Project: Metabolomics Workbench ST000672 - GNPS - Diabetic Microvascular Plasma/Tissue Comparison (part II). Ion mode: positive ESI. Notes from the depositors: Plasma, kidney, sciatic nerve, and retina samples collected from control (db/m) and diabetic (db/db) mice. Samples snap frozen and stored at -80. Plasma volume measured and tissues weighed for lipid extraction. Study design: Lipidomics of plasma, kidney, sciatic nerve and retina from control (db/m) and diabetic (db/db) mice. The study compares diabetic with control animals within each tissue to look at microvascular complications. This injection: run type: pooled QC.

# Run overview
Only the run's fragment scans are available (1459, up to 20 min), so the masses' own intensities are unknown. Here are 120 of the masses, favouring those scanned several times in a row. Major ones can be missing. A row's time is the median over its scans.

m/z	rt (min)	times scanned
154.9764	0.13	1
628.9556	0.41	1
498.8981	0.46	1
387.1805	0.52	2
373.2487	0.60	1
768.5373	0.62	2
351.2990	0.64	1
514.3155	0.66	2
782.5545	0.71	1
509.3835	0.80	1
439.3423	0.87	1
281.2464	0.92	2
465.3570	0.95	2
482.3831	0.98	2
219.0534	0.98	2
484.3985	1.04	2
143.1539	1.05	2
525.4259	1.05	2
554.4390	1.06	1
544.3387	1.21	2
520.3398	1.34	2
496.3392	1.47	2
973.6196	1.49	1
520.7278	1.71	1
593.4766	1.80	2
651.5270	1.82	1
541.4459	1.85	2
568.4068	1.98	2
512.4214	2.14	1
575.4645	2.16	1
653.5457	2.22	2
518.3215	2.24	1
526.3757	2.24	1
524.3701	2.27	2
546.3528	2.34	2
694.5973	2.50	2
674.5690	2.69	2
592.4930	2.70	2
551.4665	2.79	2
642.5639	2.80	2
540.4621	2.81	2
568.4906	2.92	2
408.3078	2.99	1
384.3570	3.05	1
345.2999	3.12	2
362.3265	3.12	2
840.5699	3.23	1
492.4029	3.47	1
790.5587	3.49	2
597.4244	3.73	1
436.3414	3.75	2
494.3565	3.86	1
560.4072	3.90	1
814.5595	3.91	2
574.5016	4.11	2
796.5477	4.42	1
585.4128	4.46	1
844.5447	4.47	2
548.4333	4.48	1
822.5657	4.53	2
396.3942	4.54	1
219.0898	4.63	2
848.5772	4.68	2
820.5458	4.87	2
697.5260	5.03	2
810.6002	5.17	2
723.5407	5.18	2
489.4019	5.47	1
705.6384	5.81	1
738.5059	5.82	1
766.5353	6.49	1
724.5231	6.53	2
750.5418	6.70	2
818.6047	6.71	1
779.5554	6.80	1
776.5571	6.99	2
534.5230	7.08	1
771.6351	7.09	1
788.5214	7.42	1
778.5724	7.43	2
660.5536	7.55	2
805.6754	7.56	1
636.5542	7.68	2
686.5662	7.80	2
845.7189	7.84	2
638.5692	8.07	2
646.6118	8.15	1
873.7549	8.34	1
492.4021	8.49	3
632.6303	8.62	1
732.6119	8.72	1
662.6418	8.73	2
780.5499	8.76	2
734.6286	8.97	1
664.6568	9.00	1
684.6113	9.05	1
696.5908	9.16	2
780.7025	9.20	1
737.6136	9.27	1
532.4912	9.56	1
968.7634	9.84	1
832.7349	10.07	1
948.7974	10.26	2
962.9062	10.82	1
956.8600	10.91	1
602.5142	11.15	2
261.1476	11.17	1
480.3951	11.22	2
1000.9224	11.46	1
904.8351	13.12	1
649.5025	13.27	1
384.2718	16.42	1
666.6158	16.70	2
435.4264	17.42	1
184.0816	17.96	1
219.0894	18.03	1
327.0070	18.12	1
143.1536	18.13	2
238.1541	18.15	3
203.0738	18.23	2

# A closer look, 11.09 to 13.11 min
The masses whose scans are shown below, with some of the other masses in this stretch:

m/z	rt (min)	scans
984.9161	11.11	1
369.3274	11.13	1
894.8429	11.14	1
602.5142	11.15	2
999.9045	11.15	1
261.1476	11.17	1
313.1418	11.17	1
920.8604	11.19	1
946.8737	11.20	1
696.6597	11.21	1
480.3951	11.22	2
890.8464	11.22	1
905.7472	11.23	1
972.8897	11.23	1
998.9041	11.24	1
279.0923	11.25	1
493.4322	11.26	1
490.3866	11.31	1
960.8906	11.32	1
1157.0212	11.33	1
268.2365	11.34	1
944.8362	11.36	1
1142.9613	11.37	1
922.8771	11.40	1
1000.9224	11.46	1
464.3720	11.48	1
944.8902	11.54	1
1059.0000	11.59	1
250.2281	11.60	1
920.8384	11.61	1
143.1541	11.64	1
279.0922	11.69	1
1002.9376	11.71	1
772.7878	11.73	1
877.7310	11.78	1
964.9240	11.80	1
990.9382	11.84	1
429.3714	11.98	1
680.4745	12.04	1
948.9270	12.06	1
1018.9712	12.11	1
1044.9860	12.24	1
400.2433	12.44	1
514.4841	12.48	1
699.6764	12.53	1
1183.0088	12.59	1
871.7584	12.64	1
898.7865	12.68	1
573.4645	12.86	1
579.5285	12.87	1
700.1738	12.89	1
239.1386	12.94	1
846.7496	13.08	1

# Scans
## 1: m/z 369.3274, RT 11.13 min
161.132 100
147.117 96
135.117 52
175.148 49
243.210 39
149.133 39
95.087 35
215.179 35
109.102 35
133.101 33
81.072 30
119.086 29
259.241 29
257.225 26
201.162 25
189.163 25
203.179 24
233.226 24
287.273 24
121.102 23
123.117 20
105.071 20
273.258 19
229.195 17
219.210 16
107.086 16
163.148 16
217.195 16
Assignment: Low-mass fragments fit 163.148 C12H19+, 161.132 C12H17+, 149.133 C11H17+, 147.117 C11H15+, 135.117 C10H15+, 133.101 C10H13+, 123.117 C9H15+, 121.102 C9H13+, 119.086 C9H11+, 109.102 C8H13+, 107.086 C8H11+, 105.071 C8H9+. Candidate ion formulas, none certain: C25H41N2+, score 0.12. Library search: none.

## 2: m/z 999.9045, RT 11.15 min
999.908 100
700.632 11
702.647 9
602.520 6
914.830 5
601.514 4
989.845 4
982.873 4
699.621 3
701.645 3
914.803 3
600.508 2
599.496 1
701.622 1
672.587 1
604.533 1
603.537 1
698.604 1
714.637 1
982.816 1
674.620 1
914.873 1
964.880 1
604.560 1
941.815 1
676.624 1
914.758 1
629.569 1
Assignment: Best ion formula, uncertain: C64H120NO6+. The selected precursor is its M+1 isotope peak.

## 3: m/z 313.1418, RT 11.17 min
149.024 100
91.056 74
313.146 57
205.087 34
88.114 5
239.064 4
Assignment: Likely Benzyl butyl phthalate, CCCCOC(=O)c1ccccc1C(=O)OCc1ccccc1 or a close isomer (C19H20O4, [M+H]+). Estimated probability 0.81. Class: Benzene and substituted derivatives.
Possible structures for C19H20O4 [M+H]+ (probability): Benzyl butyl phthalate, CCCCOC(=O)c1ccccc1C(=O)OCc1ccccc1 (0.45); something else (0.55)
Peak formulas, by exact mass: 149.024 C8H5O3+; 205.087 C12H13O3+; 313.146 precursor

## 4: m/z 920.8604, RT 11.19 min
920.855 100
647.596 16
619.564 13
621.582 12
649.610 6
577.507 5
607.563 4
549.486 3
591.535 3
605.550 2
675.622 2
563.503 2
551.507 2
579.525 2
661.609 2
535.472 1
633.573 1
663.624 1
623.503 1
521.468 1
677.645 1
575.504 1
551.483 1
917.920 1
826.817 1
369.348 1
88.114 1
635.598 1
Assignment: The ion is best explained as C58H114NO6+.
Peak formulas, by exact mass: 535.472 C34H63O4+; 549.486 C35H65O4+; 551.507 C35H67O4+; 563.503 C36H67O4+; 577.507 C36H67NO4+•; 591.535 C38H71O4+; 605.550 C39H73O4+; 619.564 C40H75O4+; 621.582 C40H77O4+; 635.598 C41H79O4+; 647.596 C42H79O4+; 677.645 C44H85O4+; 920.855 precursor

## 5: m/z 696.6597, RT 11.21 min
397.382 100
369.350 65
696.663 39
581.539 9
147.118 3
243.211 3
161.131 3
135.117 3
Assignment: cholesteryl ester; CE 20:1; C47H82O2; [M+NH4]+. The chain is known only by its carbons and double bonds.
Peak formulas, by exact mass: 397.382 C29H49+; 696.663 precursor

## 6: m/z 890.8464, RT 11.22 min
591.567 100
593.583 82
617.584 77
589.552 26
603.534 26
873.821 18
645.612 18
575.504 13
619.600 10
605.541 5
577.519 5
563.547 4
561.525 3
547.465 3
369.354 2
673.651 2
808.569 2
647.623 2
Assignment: Composition C57H112NO5+; not identified further. A better scan would help confirm this.

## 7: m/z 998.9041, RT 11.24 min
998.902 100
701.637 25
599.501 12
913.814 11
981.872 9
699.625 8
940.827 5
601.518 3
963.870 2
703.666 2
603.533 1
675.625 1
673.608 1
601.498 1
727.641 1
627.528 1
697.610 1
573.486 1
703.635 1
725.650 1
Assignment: The ion is best explained as C64H120NO6+.
Peak formulas, by exact mass: 599.501 C39H67O4+; 601.518 C39H69O4+; 603.533 C39H71O4+; 701.637 C45H83NO4+•; 913.814 C58H107NO6+•; 963.870 C64H115O5+; 998.902 precursor

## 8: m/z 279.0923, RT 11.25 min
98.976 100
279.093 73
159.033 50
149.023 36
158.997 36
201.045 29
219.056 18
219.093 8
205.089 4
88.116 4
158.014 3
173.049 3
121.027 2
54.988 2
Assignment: Composition C18H16OP+; not identified further. Some main peaks are unassigned, so the spectrum may be mixed.

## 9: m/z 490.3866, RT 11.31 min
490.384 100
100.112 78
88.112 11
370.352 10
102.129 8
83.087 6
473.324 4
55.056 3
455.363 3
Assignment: Candidate ion formulas, none certain: C30H52NO4+, score 0.61. Top candidate: [M+H]+ of C30H51NO4. Assuming C30H52NO4+: assigned product ions: 102.129 C6H16N+, 100.112 C6H14N+, 88.112 C5H14N+. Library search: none.

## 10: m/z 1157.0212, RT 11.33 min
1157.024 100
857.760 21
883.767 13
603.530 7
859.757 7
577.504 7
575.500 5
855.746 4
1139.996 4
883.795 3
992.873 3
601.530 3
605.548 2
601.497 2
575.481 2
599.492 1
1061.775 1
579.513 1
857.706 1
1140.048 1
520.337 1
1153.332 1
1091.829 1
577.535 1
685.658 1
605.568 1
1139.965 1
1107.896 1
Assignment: Best ion formula, uncertain: C73H136NO8+. The selected precursor is its M+2 isotope peak. Estimated probability 0.62.

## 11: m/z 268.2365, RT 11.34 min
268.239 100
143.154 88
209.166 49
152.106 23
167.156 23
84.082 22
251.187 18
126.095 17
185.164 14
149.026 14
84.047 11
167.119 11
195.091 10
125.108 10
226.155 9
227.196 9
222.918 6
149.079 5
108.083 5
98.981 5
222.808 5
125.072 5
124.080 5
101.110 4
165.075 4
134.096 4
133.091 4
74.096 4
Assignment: Low-mass fragments fit 143.154 C8H19N2+. No formula scored well. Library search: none.

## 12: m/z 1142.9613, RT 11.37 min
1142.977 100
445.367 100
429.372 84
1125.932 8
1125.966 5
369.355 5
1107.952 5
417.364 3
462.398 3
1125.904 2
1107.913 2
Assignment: Best ion formula, uncertain: C69H133KNO8+. Another ion of the same compound would help confirm this. Estimated probability 0.51.
Peak formulas, by exact mass: 429.372 C29H49O2+; 445.367 C29H49O3+; 1142.977 precursor

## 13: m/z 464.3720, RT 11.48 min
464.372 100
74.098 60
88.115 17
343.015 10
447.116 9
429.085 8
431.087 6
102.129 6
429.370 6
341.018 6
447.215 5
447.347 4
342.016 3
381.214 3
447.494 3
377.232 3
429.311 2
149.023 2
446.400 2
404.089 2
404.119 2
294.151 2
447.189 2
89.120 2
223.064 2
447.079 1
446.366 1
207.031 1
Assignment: Best ion formula, uncertain: C28H50NO4+. A better scan would help confirm this.

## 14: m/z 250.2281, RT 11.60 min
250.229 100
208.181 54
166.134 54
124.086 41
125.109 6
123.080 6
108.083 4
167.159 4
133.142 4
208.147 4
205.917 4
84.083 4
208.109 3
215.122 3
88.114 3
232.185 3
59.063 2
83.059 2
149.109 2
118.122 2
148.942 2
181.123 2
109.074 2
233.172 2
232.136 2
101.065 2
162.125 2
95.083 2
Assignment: Low-mass fragments fit 124.086 C6H10N3+. Candidate ion formulas, none certain: C15H28N3+, score 0.09. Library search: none.

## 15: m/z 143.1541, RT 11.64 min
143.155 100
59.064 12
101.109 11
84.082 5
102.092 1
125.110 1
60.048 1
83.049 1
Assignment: Best ion formula, uncertain: C8H19N2+. The call may need more than this one scan.

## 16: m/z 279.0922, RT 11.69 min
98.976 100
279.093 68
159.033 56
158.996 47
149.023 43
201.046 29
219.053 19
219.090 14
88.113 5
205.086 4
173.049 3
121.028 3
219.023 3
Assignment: Composition C18H16OP+; not identified further. Some main peaks are unassigned, so the spectrum may be mixed.

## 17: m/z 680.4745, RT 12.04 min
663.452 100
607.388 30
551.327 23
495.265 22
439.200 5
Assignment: Likely Tris(2,4-di-tert-butylphenyl)phosphate, CC(C)(C)c1ccc(OP(=O)(Oc2ccc(C(C)(C)C)cc2C(C)(C)C)Oc2ccc(C(C)(C)C)cc2C(C)(C)C)c(C(C)(C)C)c1 or a close isomer (C42H63O4P, [M+NH4]+). Estimated probability 0.78. Class: Organic phosphoric acids and derivatives.
Possible structures for C42H63O4P [M+NH4]+ (probability): Tris(2,4-di-tert-butylphenyl)phosphate, CC(C)(C)c1ccc(OP(=O)(Oc2ccc(C(C)(C)C)cc2C(C)(C)C)Oc2ccc(C(C)(C)C)cc2C(C)(C)C)c(C(C)(C)C)c1 (0.36); tris(3,5-ditert-butylphenyl) phosphate, CC(C)(C)c1cc(OP(=O)(Oc2cc(C(C)(C)C)cc(C(C)(C)C)c2)Oc2cc(C(C)(C)C)cc(C(C)(C)C)c2)cc(C(C)(C)C)c1 (0.04); something else (0.60)
Peak formulas, by exact mass: 495.265 C30H40O4P+; 551.327 C34H48O4P+; 607.388 C38H56O4P+; 663.452 C42H64O4P+

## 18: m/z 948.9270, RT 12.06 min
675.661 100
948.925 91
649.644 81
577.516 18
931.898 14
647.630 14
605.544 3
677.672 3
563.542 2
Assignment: No formula scored well. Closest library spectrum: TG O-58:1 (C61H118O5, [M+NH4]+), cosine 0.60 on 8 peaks; too weak to name it.

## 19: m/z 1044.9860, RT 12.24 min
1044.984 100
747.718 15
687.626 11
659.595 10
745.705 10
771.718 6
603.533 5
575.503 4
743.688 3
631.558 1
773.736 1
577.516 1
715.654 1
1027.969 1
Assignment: Composition C67H130NO6+; not identified further. Estimated probability 1.00.
Peak formulas, by exact mass: 575.503 C37H67O4+; 603.533 C39H71O4+; 659.595 C43H79O4+; 687.626 C45H83O4+; 743.688 C49H91O4+; 745.705 C49H93O4+; 773.736 C51H97O4+; 1044.984 precursor

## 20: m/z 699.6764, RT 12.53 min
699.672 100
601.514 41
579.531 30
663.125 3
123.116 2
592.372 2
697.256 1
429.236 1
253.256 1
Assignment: Likely inorganic or metal-containing ion. Estimated probability 0.80.

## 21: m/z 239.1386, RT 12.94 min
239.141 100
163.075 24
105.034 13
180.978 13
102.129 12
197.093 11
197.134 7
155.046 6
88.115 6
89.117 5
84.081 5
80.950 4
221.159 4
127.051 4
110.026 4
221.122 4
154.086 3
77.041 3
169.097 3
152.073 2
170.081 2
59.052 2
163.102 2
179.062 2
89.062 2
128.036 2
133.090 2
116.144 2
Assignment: Losses from the precursor: C3H6 to 197.093. Low-mass fragments fit 116.144 C7H18N+, 84.081 C5H10N+. Commonly read as 84.081 (lysine or pipecolate immonium), though other structures fit. No formula scored well. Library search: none.

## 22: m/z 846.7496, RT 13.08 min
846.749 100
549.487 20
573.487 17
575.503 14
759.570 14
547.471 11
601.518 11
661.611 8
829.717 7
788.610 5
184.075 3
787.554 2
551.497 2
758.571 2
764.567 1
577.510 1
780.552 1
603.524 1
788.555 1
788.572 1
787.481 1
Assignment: Precursor ion composition C53H100NO6+; no structure assigned.
Peak formulas, by exact mass: 547.471 C35H63O4+; 549.487 C35H65O4+; 573.487 C37H65O4+; 575.503 C37H67O4+; 601.518 C39H69O4+; 661.611 C43H81O4+; 846.749 precursor

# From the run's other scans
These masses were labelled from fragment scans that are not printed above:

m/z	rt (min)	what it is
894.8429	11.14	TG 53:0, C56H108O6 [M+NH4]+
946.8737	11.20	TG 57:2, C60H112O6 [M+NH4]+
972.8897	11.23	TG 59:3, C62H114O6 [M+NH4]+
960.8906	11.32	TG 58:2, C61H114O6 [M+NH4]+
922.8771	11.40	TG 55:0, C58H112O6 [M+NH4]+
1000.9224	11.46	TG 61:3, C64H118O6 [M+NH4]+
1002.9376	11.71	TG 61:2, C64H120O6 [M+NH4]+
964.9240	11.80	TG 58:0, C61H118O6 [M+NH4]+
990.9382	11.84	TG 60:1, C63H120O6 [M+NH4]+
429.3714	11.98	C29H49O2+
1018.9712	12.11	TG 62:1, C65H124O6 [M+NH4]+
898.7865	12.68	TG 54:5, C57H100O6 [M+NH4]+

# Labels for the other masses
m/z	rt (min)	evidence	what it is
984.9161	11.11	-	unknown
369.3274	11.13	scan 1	unknown
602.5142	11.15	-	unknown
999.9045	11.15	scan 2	perhaps an isotope peak of C64H120NO6+
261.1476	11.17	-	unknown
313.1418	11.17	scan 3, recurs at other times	likely Benzyl butyl phthalate or an isomer, C19H20O4 [M+H]+, usually a lab contaminant (perhaps background, or a peak's tail)
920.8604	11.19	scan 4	C58H114NO6+
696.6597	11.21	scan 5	CE 20:1, C47H82O2 [M+NH4]+
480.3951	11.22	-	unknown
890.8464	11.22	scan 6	probably C57H112NO5+
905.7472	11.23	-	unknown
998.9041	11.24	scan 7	C64H120NO6+
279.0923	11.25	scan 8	probably C18H16OP+ (the spectrum may be mixed)
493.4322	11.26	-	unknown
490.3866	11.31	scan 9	unknown
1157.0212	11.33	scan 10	perhaps an isotope peak of C73H136NO8+
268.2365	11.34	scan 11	unknown
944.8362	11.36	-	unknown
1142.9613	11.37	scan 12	tentatively C69H133KNO8+
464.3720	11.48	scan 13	tentatively C28H50NO4+
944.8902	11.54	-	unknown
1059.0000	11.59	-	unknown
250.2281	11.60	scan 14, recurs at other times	unknown (perhaps background, or a peak's tail)
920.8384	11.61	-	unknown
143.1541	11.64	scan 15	tentatively C8H19N2+
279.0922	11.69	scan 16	probably C18H16OP+ (the spectrum may be mixed)
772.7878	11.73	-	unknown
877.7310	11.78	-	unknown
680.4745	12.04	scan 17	likely Tris(2,4-di-tert-butylphenyl)phosphate or an isomer, C42H63O4P [M+NH4]+, usually a lab contaminant
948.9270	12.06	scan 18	unknown
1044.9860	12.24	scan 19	C67H130NO6+
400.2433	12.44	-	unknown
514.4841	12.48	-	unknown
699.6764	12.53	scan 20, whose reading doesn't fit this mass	unknown
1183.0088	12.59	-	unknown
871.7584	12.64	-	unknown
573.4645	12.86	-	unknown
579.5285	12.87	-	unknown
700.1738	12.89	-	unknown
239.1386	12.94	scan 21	unknown
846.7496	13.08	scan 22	C53H100NO6+